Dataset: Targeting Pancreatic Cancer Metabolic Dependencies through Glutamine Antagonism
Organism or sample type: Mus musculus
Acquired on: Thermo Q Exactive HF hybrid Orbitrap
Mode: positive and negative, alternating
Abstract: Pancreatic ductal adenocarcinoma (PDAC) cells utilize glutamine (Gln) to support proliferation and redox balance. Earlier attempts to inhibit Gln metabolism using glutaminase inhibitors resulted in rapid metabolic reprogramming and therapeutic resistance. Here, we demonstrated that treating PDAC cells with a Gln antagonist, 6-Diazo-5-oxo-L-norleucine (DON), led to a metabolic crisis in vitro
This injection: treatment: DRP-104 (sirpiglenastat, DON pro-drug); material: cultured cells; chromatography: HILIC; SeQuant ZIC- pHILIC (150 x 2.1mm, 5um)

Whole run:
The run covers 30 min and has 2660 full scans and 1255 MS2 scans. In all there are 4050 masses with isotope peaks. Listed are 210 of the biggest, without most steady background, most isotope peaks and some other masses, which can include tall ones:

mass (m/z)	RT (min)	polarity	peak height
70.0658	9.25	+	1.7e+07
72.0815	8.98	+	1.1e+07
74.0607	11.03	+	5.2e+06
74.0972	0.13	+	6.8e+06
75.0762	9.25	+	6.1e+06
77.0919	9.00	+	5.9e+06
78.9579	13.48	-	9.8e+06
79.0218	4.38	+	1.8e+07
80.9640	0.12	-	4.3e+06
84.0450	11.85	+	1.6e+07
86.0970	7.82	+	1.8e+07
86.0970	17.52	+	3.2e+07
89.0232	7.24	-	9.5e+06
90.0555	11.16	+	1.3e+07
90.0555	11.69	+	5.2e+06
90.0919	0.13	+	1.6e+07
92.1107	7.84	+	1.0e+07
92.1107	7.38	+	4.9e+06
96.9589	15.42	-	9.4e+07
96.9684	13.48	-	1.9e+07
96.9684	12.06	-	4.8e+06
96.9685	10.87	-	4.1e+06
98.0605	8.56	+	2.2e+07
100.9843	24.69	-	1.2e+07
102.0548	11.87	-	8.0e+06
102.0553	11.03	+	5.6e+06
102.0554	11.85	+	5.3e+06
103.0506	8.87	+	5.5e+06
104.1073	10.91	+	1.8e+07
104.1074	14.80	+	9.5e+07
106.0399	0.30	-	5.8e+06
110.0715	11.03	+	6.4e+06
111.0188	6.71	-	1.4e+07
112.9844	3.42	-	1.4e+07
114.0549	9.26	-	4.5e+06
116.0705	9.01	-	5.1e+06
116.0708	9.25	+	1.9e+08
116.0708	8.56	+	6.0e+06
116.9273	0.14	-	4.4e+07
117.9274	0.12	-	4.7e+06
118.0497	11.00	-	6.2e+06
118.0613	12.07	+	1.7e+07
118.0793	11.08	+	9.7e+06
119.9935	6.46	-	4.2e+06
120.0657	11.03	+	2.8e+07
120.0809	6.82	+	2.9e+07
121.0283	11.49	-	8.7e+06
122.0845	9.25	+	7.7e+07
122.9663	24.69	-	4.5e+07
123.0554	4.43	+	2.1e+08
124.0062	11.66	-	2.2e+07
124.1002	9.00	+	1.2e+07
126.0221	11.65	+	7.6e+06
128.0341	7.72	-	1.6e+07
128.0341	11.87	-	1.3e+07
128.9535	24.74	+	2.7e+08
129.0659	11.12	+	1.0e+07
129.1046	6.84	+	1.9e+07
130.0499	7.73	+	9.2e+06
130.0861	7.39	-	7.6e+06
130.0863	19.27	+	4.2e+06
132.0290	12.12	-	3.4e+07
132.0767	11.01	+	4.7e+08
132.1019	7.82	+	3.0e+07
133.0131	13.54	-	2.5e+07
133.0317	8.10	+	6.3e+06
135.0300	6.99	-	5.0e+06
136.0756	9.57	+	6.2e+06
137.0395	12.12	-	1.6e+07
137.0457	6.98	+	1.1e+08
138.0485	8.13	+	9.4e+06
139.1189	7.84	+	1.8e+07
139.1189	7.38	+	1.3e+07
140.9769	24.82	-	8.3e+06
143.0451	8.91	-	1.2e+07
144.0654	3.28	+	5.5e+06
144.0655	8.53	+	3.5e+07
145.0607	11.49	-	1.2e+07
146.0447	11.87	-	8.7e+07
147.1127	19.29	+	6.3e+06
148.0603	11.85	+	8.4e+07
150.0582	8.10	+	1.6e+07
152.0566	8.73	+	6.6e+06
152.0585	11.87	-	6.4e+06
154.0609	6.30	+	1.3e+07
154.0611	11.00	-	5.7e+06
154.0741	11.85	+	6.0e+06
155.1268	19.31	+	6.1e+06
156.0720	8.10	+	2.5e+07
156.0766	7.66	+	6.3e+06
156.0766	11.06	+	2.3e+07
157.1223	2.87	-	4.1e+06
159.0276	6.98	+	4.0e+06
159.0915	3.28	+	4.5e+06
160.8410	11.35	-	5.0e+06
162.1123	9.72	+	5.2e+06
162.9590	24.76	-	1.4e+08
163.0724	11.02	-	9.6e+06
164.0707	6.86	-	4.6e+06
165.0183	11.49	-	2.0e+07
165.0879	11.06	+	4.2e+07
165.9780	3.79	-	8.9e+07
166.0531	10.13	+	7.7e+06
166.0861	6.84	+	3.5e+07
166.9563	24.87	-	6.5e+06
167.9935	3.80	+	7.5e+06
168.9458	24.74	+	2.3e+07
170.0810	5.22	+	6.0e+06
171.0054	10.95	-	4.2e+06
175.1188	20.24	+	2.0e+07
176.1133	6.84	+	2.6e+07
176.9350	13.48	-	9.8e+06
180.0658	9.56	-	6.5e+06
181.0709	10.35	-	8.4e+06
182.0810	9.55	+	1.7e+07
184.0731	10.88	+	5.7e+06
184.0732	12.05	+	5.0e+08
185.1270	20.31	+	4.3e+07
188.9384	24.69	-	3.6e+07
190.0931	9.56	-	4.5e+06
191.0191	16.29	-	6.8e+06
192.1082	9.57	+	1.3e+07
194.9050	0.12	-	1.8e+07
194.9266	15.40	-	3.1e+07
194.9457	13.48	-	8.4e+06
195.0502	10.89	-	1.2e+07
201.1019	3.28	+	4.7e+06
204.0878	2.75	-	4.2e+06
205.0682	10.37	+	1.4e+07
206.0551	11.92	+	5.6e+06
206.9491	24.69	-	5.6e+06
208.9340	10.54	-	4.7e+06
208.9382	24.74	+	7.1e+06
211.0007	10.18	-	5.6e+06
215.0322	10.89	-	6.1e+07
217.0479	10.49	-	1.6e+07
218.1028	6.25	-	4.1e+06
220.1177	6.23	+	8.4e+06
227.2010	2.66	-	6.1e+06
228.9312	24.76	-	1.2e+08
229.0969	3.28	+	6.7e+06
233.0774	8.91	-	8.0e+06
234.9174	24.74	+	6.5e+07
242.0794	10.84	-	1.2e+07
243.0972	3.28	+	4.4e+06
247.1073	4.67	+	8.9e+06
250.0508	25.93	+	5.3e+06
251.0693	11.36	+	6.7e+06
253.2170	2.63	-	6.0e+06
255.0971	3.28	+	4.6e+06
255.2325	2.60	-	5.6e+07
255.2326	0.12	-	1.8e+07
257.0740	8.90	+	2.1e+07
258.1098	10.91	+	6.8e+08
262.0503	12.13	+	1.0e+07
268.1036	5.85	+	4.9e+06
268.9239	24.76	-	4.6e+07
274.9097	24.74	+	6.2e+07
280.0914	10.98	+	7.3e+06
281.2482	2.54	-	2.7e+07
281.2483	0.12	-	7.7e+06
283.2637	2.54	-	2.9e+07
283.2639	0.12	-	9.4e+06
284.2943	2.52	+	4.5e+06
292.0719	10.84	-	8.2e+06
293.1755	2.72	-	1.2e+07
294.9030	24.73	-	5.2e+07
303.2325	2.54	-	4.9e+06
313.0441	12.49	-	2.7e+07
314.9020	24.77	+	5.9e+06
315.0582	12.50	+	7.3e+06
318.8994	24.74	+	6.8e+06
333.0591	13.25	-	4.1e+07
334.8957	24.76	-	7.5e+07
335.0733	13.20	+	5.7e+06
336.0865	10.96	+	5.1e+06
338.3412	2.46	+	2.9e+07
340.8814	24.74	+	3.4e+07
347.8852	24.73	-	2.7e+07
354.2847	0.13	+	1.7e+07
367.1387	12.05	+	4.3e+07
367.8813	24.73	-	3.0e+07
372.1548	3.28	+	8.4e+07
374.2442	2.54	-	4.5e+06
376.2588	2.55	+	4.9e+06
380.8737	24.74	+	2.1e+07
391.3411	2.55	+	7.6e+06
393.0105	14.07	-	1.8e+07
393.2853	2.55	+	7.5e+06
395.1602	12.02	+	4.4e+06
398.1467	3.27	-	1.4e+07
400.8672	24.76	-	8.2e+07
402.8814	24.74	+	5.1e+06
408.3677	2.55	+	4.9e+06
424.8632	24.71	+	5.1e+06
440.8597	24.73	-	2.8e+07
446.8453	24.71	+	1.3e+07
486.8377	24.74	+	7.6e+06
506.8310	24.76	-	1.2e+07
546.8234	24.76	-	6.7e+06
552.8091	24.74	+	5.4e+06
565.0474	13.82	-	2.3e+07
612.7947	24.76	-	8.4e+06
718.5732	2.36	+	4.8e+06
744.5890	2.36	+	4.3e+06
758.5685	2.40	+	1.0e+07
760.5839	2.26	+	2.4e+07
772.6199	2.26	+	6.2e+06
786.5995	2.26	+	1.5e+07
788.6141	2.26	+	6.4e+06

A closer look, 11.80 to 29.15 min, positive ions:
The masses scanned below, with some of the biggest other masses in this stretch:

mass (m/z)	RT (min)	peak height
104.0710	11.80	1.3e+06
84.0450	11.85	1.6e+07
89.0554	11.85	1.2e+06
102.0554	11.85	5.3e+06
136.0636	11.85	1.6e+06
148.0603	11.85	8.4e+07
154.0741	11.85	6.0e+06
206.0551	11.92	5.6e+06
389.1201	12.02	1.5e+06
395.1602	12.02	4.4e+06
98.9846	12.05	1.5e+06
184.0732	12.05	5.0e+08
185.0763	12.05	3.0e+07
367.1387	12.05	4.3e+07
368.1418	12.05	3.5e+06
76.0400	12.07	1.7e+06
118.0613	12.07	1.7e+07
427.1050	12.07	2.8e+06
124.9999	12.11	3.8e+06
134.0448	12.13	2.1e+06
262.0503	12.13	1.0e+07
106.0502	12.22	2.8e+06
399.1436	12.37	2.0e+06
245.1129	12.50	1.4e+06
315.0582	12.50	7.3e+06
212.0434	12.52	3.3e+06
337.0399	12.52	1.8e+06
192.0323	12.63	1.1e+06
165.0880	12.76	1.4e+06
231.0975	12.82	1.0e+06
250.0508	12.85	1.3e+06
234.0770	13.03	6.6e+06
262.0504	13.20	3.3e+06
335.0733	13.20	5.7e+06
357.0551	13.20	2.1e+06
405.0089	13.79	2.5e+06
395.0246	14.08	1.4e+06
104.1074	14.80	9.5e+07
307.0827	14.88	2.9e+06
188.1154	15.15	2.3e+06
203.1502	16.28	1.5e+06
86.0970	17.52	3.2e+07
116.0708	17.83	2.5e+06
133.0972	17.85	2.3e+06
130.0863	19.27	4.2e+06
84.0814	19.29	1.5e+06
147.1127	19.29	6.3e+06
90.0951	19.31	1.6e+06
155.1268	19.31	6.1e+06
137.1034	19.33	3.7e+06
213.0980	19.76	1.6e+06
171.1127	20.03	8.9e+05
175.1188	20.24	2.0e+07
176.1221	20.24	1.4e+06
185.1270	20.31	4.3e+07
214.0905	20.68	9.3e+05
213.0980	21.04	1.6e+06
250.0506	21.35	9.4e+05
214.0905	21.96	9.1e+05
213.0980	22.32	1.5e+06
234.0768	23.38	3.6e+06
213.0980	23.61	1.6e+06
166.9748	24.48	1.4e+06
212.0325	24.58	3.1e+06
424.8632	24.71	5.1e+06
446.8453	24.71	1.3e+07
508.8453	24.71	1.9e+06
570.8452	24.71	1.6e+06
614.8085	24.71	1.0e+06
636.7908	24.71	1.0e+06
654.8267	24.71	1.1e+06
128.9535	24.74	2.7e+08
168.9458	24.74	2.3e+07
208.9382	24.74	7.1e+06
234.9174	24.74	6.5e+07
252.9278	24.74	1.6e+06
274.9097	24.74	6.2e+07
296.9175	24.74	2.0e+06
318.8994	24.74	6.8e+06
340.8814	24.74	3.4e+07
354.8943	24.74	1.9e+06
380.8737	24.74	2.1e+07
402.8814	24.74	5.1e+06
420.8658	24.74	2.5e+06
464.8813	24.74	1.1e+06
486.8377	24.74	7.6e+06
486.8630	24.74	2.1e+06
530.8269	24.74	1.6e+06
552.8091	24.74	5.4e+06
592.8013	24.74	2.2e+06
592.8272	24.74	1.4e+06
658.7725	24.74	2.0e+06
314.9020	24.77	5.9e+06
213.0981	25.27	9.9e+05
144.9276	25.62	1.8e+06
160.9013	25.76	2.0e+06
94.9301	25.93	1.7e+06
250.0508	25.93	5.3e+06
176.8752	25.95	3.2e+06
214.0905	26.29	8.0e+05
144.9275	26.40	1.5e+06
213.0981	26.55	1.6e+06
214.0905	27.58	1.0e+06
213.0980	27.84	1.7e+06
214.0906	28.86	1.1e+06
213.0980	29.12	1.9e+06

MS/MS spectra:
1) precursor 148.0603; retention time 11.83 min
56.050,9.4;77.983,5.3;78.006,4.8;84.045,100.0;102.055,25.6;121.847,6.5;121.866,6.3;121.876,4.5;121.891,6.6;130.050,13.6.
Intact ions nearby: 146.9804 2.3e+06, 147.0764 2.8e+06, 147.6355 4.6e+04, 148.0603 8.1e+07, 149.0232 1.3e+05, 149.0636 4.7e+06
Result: [M+H]+ of C5H9NO4, probably glutamic acid, NC(CCC(=O)O)C(=O)O. Class: Carboxylic acids and derivatives.
Annotated peaks: 130.050: C5H8NO3+ (H2O lost); 102.055: C4H8NO2+ (CH2O2 lost); 84.045: C4H6NO+ (CH2O2 + H2O lost); 56.050: C3H6N+ (C2H4O4 lost)
Candidates for C5H9NO4 [M+H]+, with the chance of each: glutamic acid, NC(CCC(=O)O)C(=O)O: 0.89; not listed: 0.11

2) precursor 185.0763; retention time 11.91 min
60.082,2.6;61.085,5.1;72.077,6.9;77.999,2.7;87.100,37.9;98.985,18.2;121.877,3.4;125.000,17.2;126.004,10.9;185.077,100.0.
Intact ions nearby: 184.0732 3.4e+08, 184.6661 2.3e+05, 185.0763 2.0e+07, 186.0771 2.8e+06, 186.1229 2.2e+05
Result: Ion formula C5H15NO4P+; adduct and structure open. What was isolated is the M+1 isotope of that ion.

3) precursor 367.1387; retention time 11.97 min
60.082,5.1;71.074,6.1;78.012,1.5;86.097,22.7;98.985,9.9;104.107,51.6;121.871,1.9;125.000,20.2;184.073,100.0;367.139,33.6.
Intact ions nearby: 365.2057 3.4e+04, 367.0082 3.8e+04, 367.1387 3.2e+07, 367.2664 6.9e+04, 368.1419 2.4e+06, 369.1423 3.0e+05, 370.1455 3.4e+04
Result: Ion formula C10H29N2O8P2+; adduct and structure open. Another ion of the same compound would help confirm this.
Annotated peaks: 367.139: precursor; 184.073: C5H15NO4P+ (C5H14NO4P lost); 125.000: C2H6O4P+; 104.107: C5H14NO+; 98.985: H4O4P+; 86.097: C5H12N+; 60.082: C3H10N+

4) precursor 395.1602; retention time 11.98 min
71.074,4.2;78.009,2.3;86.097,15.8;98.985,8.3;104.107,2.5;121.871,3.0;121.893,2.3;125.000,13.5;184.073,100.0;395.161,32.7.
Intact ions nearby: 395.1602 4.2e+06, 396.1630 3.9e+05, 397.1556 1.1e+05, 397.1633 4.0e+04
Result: Formula candidates: C14H29N4O5P2+ 0.27. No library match.

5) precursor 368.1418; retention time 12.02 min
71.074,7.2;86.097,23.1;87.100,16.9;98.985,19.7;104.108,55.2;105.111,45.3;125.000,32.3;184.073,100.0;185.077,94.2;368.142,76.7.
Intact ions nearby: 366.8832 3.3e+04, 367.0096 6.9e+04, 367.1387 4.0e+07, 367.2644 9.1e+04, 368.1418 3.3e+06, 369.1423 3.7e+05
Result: Formula: undetermined. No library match.

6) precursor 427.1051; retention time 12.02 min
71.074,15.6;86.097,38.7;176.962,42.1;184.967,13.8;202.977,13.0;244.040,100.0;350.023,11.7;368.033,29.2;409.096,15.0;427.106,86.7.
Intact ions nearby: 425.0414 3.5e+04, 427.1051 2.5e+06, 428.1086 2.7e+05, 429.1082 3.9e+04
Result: Formula: undetermined. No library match.

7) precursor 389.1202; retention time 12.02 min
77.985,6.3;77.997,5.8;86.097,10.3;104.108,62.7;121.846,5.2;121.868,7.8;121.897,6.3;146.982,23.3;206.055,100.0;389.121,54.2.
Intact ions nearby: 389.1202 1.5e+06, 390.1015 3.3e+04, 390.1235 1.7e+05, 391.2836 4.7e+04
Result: Ion formula C10H28N2NaO8P2+; adduct and structure open. Another ion of the same compound would help confirm this.
Annotated peaks: 389.121: precursor; 104.108: C5H14NO+; 86.097: C5H12N+; 77.997: C4NO+

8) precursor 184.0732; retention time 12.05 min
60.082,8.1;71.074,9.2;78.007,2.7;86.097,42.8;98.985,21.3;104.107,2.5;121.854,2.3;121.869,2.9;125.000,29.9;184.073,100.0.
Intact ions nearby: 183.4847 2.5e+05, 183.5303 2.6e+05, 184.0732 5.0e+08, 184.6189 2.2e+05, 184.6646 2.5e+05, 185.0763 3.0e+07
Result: Ion formula C5H15NO4P+; adduct and structure open.
Annotated peaks: 184.073: precursor; 125.000: C2H6O4P+ (C3H9N lost); 104.107: C5H14NO+ (HPO3 lost); 98.985: H4O4P+ (C5H11N lost); 86.097: C5H12N+ (H3PO4 lost); 60.082: C3H10N+ (C2H5O4P lost)

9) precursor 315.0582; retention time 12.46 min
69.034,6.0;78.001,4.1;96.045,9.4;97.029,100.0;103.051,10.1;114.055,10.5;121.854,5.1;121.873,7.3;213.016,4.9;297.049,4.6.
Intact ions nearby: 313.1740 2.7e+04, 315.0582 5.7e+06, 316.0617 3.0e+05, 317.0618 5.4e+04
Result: Tentatively Phosphoribosyl-N-formylglycineamide, O=CNCC(=O)NC1OC(COP(=O)(O)O)C(O)C1O (C8H15N2O9P, [M+H]+).
Annotated peaks: 297.049: C8H14N2O8P+ (H2O lost); 213.016: C7H5N2O6+; 114.055: C5H8NO2+; 103.051: C3H7N2O2+; 97.029: C5H5O2+; 96.045: C5H6NO+; 69.034: C4H5O+
Candidates for C8H15N2O9P [M+H]+, with the chance of each: Phosphoribosyl-N-formylglycineamide, O=CNCC(=O)NC1OC(COP(=O)(O)O)C(O)C1O: 0.53; O=CNCC(=O)NC1OCC(O)C(O)C1OP(=O)(O)O: 0.04; NC(=O)CN(C=O)C1OC(CO)C(O)C1OP(=O)(O)O: 0.04; not listed: 0.39

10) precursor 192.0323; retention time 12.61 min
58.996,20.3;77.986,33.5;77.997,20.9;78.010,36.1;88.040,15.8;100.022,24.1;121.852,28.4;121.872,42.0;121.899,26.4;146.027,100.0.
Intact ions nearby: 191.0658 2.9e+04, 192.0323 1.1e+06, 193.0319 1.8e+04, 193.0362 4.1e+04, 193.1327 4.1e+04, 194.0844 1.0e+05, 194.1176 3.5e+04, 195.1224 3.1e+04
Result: Ion formula C6H10NO4S+; adduct and structure open. Class: Carboxylic acids and derivatives.
Annotated peaks: 146.027: C5H8NO2S+ (CH2O2 lost); 100.022: C4H6NS+ (C2H4O4 lost); 88.040: C3H6NO2+ (C3H4O2S lost); 77.997: C4NO+; 58.996: C2H3S+ (C4H7NO4 lost)
Candidates for C6H9NO4S [M+H]+, with the chance of each: 2-methyl-1,3-thiazolidine-2,4-dicarboxylic acid, CC1(C(=O)O)NC(C(=O)O)CS1: 0.24; thiomorpholine-3,5-dicarboxylic acid, O=C(O)C1CSCC(C(=O)O)N1: 0.09; not listed: 0.67

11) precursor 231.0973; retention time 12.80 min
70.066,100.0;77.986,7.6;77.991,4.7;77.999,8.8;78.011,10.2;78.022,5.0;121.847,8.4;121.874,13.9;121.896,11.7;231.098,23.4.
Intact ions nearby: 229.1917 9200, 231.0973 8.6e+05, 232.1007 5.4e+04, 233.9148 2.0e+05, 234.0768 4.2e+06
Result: Formula candidates: C9H15N2O5+ 0.12. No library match.

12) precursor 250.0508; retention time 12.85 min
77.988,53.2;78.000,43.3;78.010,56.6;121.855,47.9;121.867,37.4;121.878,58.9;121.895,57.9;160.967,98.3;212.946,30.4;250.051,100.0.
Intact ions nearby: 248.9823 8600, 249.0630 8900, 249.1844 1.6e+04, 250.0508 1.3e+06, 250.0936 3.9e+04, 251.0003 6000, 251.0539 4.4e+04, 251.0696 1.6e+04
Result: Reads as inorganic or metal-containing ion.

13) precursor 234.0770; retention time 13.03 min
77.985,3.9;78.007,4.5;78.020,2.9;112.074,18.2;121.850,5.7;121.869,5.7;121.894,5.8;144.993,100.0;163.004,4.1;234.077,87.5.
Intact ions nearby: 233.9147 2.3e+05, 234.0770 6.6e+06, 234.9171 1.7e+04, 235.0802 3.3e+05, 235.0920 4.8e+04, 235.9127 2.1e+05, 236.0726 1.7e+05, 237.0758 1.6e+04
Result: C7H17NNaO4S+; most likely C7H17NO4S as [M+Na]+. No structure assigned. Class: Organic sulfonic acids and derivatives.
Annotated peaks: 234.077: precursor; 163.004: C3H8NaO4S+ (C4H9N lost); 144.993: C3H6NaO3S+ (C4H11NO lost); 112.074: C4H11NNaO+ (C3H6O3S lost)
Candidates for C7H17NO4S [M+Na]+, with the chance of each: C[N+](C)(CCO)CCCS(=O)(=O)[O-]: 0.32; not listed: 0.68

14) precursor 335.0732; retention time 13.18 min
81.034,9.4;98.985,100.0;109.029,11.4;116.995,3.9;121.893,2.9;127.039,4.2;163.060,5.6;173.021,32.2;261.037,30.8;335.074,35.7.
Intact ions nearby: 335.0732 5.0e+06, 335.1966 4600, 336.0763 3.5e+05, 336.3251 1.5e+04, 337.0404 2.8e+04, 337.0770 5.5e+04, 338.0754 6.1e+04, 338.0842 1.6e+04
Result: Precursor loses C6H10O5 to 173.021. Formula: undetermined. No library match.

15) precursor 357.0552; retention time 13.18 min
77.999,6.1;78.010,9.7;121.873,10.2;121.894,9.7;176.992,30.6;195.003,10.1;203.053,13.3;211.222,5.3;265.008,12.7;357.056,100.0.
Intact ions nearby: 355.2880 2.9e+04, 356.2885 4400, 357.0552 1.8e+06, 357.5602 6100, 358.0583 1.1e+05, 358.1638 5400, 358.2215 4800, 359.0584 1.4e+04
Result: Best ion formula, uncertain: C9H19NaO11P+.

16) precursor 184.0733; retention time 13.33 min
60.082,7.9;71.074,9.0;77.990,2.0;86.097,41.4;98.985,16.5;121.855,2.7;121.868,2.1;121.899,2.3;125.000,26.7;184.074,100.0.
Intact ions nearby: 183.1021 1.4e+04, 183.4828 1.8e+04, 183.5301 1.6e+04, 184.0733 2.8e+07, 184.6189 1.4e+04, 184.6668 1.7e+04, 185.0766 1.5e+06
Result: Ion formula C5H15NO4P+; adduct and structure open.
Annotated peaks: 184.074: precursor; 125.000: C2H6O4P+ (C3H9N lost); 98.985: H4O4P+ (C5H11N lost); 86.097: C5H12N+ (H3PO4 lost); 60.082: C3H10N+ (C2H5O4P lost)

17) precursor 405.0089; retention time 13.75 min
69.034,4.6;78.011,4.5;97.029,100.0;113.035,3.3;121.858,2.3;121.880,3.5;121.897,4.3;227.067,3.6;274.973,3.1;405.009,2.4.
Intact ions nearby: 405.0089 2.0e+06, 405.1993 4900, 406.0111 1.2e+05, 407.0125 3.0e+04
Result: [M+H]+ of Uridine 5'-diphosphate (C9H14N2O12P2); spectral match. O=c1ccn(C2OC(COP(=O)(O)OP(=O)(O)O)C(O)C2O)c(=O)[nH]1. Class: Nucleosides, nucleotides, and analogues / Pyrimidine nucleotides.
Annotated peaks: 405.009: precursor; 113.035: C4H5N2O2+ from *n1ccc(=O)[nH]c1=O; 97.029: C5H5O2+; 69.034: C4H5O+

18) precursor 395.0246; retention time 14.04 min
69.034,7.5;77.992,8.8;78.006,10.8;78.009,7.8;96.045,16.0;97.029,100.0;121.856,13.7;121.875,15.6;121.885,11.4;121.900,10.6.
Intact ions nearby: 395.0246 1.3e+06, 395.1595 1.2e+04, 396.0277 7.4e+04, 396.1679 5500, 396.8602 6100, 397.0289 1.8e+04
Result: Formula: undetermined. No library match.

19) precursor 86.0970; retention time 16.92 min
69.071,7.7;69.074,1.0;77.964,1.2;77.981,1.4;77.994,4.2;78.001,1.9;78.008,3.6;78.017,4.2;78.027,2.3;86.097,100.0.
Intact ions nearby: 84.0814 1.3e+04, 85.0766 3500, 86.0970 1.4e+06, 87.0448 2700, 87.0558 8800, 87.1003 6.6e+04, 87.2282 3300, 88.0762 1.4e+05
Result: Best ion formula, uncertain: C5H12N+.

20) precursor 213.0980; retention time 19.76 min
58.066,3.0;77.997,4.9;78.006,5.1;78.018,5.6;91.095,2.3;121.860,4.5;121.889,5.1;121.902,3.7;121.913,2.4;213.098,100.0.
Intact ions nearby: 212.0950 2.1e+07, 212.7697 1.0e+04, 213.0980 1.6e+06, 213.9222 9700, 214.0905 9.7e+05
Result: Formula: undetermined. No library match.

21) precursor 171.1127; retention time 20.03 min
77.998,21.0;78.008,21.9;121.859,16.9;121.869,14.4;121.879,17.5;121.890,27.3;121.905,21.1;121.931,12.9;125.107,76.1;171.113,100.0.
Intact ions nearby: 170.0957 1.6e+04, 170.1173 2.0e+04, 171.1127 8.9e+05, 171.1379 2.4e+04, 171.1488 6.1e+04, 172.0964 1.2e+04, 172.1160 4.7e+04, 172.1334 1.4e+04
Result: C8H15N2O2+; most likely C8H14N2O2 as [M+H]+. No structure assigned.

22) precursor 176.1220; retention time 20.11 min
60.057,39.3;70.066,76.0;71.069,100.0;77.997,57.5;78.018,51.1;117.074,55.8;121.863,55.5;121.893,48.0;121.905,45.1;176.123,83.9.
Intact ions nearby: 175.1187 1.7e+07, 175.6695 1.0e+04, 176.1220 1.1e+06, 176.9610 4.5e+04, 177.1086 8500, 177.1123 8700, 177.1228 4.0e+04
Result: Formula: undetermined. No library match.

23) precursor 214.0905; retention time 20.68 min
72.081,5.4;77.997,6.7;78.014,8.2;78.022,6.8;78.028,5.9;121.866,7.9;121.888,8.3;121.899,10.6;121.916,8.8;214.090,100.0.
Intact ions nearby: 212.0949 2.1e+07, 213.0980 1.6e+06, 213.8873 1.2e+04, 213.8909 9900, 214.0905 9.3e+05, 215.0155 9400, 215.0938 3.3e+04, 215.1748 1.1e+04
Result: Formula: undetermined. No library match.

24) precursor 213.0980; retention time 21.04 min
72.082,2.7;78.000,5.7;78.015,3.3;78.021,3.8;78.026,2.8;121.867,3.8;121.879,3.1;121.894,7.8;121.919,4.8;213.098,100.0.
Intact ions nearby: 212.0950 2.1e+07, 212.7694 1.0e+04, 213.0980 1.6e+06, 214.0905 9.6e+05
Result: Ion formula C7H18NO4S+; adduct and structure open. What was isolated is the M+1 isotope of that ion.

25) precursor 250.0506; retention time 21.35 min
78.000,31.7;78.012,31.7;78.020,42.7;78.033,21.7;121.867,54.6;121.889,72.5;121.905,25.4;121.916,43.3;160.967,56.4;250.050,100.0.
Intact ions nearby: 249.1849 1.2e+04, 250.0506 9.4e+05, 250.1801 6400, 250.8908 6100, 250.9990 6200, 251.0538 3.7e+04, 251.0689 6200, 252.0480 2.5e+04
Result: Reads as inorganic or metal-containing ion.

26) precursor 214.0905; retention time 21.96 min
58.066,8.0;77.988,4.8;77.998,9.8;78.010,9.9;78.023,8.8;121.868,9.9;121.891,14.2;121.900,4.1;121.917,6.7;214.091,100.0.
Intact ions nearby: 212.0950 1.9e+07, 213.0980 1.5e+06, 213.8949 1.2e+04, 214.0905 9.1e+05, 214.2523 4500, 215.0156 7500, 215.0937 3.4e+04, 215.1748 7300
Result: Formula: undetermined. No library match.

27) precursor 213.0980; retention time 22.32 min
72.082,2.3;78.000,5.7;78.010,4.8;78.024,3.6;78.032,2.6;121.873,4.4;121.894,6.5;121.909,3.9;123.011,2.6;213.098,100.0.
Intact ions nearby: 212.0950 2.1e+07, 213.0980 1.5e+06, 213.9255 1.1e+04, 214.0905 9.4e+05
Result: Ion formula C7H18NO4S+; adduct and structure open. What was isolated is the M+1 isotope of that ion.

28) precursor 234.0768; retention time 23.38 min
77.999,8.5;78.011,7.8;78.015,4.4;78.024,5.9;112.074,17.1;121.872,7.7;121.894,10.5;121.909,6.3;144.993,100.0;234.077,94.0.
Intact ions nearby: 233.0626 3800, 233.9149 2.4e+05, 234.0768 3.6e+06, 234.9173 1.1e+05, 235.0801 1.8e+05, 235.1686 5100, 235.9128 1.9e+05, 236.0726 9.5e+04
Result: Ion formula C7H17NNaO4S+; adduct and structure open. Class: Organic sulfonic acids and derivatives. Another ion of the same compound would help confirm this.
Annotated peaks: 234.077: precursor; 144.993: C3H6NaO3S+ (C4H11NO lost); 112.074: C4H11NNaO+ (C3H6O3S lost)

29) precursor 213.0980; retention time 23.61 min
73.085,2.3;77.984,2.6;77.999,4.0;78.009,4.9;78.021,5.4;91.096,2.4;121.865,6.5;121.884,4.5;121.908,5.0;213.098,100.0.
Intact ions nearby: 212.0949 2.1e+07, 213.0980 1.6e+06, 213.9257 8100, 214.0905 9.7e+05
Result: Ion formula C7H18NO4S+; adduct and structure open. What was isolated is the M+1 isotope of that ion.

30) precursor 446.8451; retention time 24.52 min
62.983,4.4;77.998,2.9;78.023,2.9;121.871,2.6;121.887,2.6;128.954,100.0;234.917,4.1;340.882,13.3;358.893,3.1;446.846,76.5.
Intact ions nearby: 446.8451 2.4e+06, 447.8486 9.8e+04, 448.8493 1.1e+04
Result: Reads as inorganic or metal-containing ion.

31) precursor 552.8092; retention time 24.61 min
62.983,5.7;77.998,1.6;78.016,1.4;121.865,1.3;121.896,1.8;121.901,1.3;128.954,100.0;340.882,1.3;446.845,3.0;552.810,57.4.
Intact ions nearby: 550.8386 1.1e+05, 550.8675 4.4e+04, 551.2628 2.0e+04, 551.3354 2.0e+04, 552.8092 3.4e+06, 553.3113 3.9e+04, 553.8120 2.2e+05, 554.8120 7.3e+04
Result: Reads as inorganic or metal-containing ion.

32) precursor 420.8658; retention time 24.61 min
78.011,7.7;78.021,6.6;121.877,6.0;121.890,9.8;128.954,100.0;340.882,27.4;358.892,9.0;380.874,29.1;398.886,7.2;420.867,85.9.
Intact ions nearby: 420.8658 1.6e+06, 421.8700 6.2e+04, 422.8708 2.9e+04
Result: Reads as inorganic or metal-containing ion.

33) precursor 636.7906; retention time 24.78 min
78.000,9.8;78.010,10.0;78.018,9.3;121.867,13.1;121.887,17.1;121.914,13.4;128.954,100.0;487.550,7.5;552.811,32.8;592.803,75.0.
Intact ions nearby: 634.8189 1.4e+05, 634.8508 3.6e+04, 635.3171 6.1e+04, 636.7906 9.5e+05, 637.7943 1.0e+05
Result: Reads as inorganic or metal-containing ion.

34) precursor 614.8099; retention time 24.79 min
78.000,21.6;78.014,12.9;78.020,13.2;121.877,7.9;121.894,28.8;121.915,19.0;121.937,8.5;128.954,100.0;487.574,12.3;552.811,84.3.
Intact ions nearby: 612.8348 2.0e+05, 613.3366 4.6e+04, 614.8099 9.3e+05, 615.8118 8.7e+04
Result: Reads as inorganic or metal-containing ion.

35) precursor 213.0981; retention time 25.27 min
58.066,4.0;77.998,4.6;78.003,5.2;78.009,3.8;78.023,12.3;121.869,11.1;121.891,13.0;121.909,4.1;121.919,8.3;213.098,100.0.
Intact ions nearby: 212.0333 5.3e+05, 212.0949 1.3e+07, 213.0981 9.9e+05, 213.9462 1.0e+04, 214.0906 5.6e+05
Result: Formula: undetermined. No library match.

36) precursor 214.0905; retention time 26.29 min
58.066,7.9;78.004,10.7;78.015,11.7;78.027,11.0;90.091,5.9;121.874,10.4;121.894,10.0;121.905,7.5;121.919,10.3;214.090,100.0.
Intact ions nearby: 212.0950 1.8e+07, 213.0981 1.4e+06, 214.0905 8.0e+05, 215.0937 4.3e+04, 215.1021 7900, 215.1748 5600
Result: Formula: undetermined. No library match.

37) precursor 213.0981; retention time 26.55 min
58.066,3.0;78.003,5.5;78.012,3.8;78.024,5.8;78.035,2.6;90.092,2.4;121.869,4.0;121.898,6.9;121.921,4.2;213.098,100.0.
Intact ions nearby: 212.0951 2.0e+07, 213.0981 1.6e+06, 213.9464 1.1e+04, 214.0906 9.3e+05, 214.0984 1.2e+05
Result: Formula: undetermined. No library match.

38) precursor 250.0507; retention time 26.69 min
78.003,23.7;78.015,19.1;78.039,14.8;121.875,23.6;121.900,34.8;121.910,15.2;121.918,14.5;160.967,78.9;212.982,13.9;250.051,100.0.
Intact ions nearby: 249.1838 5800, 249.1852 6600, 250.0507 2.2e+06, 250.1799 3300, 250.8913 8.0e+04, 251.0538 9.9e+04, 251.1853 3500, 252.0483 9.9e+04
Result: Reads as inorganic or metal-containing ion. This scan alone may not settle the call.

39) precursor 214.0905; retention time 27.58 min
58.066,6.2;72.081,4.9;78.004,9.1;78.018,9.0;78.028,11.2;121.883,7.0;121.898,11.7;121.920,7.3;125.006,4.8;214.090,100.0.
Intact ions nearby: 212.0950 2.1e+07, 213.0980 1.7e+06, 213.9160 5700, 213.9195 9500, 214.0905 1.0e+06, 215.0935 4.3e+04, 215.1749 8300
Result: Formula: undetermined. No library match.

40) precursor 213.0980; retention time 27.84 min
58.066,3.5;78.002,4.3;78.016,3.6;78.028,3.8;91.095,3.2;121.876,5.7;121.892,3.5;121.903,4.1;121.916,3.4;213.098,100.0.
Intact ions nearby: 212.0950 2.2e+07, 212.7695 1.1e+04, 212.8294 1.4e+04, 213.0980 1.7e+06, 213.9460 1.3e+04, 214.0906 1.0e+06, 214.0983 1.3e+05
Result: Formula: undetermined. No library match.

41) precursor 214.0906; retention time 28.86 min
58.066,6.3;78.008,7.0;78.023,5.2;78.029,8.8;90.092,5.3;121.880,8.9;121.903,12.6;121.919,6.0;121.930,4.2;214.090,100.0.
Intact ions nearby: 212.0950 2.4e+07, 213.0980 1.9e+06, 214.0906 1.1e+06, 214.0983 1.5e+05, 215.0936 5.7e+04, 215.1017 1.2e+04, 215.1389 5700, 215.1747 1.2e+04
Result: Formula: undetermined. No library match.

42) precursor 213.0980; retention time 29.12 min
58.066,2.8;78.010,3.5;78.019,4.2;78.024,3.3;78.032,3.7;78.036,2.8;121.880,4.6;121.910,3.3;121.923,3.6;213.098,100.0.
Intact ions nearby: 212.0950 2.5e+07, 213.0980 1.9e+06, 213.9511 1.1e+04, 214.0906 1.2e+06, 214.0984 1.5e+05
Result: Formula: undetermined. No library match.

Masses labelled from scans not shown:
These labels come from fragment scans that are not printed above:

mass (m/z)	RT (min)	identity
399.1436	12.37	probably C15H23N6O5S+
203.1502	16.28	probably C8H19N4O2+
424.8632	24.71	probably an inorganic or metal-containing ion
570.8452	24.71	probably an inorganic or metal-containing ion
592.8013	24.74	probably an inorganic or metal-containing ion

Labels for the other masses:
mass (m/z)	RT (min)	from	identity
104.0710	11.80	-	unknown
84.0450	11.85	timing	probably an in-source fragment of the molecule that gives 148.0603 (likely glutamic acid)
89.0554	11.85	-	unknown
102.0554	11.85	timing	probably an in-source fragment of the molecule that gives 148.0603 (likely glutamic acid)
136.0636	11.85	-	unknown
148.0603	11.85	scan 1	likely glutamic acid, C5H9NO4 [M+H]+
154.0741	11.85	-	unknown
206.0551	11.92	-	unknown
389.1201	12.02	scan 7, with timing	probably [2M+Na]+ of the molecule that gives 184.0732 (C5H14NO4P)
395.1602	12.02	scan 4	unknown
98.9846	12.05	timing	probably an in-source fragment of the molecule that gives 184.0732 (C5H14NO4P)
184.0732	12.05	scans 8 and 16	C5H15NO4P+, which with 367.1387, 389.1201, 98.9846 and 124.9999 fits [M+H]+ of C5H14NO4P
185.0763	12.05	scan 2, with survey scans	probably an isotope peak of 184.0732
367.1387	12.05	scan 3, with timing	probably [2M+H]+ of the molecule that gives 184.0732 (C5H14NO4P)
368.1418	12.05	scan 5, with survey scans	probably an isotope peak of 367.1387
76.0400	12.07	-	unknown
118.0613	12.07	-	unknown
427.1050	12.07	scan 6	unknown
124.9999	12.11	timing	probably an in-source fragment of the molecule that gives 184.0732 (C5H14NO4P)
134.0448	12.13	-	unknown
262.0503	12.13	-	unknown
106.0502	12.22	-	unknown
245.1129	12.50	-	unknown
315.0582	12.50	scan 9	tentatively Phosphoribosyl-N-formylglycineamide, C8H15N2O9P [M+H]+
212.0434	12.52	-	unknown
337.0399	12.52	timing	probably [M+Na]+ of the molecule that gives 315.0582 (tentatively Phosphoribosyl-N-formylglycineamide)
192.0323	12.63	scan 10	C6H10NO4S+
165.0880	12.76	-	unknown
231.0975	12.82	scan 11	unknown
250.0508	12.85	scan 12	probably an inorganic or metal-containing ion
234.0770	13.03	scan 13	probably C7H17NO4S [M+Na]+
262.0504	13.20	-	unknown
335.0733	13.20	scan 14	unknown
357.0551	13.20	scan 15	tentatively C9H19NaO11P+
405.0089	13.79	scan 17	putatively Uridine 5'-diphosphate, C9H14N2O12P2 [M+H]+
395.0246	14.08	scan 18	unknown
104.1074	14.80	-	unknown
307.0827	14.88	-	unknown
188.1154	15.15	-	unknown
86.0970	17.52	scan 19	tentatively C5H12N+
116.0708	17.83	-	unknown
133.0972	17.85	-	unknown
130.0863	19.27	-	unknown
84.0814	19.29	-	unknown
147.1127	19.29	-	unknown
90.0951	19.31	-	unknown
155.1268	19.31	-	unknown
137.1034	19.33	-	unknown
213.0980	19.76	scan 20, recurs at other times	unknown (perhaps background, or a peak's tail)
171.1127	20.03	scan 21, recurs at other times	probably C8H14N2O2 [M+H]+ (perhaps background, or a peak's tail)
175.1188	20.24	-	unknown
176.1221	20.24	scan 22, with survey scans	probably an isotope peak of 175.1188
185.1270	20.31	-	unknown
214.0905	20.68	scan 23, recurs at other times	unknown (perhaps background, or a peak's tail)
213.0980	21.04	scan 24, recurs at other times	perhaps an isotope peak of C7H18NO4S+ (perhaps background, or a peak's tail)
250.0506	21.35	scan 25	probably an inorganic or metal-containing ion
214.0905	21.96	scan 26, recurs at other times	unknown (perhaps background, or a peak's tail)
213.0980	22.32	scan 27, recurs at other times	perhaps an isotope peak of C7H18NO4S+ (perhaps background, or a peak's tail)
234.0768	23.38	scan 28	probably C7H17NNaO4S+
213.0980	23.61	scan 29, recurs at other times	perhaps an isotope peak of C7H18NO4S+ (perhaps background, or a peak's tail)
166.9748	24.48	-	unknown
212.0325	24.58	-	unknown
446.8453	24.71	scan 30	probably an inorganic or metal-containing ion
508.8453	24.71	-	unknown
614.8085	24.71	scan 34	probably an inorganic or metal-containing ion
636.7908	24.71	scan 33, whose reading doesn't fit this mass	unknown
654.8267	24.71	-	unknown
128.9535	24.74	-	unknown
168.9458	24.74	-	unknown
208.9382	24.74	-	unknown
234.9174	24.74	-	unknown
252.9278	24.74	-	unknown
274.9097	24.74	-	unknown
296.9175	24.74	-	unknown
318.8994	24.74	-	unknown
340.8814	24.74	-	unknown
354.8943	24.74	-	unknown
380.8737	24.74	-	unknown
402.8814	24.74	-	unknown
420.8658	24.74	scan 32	probably an inorganic or metal-containing ion
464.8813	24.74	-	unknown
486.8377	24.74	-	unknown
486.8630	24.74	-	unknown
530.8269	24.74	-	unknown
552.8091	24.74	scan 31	probably an inorganic or metal-containing ion
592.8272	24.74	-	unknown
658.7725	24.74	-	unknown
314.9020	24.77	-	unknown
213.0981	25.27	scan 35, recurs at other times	unknown (perhaps background, or a peak's tail)
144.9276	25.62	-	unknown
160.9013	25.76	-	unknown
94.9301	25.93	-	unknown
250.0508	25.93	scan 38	probably an inorganic or metal-containing ion
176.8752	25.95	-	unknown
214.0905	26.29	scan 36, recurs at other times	unknown (perhaps background, or a peak's tail)
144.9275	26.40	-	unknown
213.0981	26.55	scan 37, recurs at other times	unknown (perhaps background, or a peak's tail)
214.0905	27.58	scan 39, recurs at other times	unknown (perhaps background, or a peak's tail)
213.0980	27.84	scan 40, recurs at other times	unknown (perhaps background, or a peak's tail)
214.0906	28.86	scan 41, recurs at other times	unknown (perhaps background, or a peak's tail)
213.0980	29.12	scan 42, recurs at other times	unknown (perhaps background, or a peak's tail)

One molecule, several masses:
- At 11.85 min, 3 masses probably come from one molecule, likely glutamic acid (C5H9NO4): 148.0603 [M+H]+, 84.0450 fragment and 102.0554 fragment.
- At 12.05 min, 5 masses probably come from one molecule, C5H14NO4P: 184.0732 [M+H]+, 367.1387 [2M+H]+, 389.1201 [2M+Na]+, 98.9846 fragment and 124.9999 fragment.
- At 12.50 min, 2 masses probably come from one molecule, tentatively Phosphoribosyl-N-formylglycineamide (C8H15N2O9P): 315.0582 [M+H]+ and 337.0399 [M+Na]+.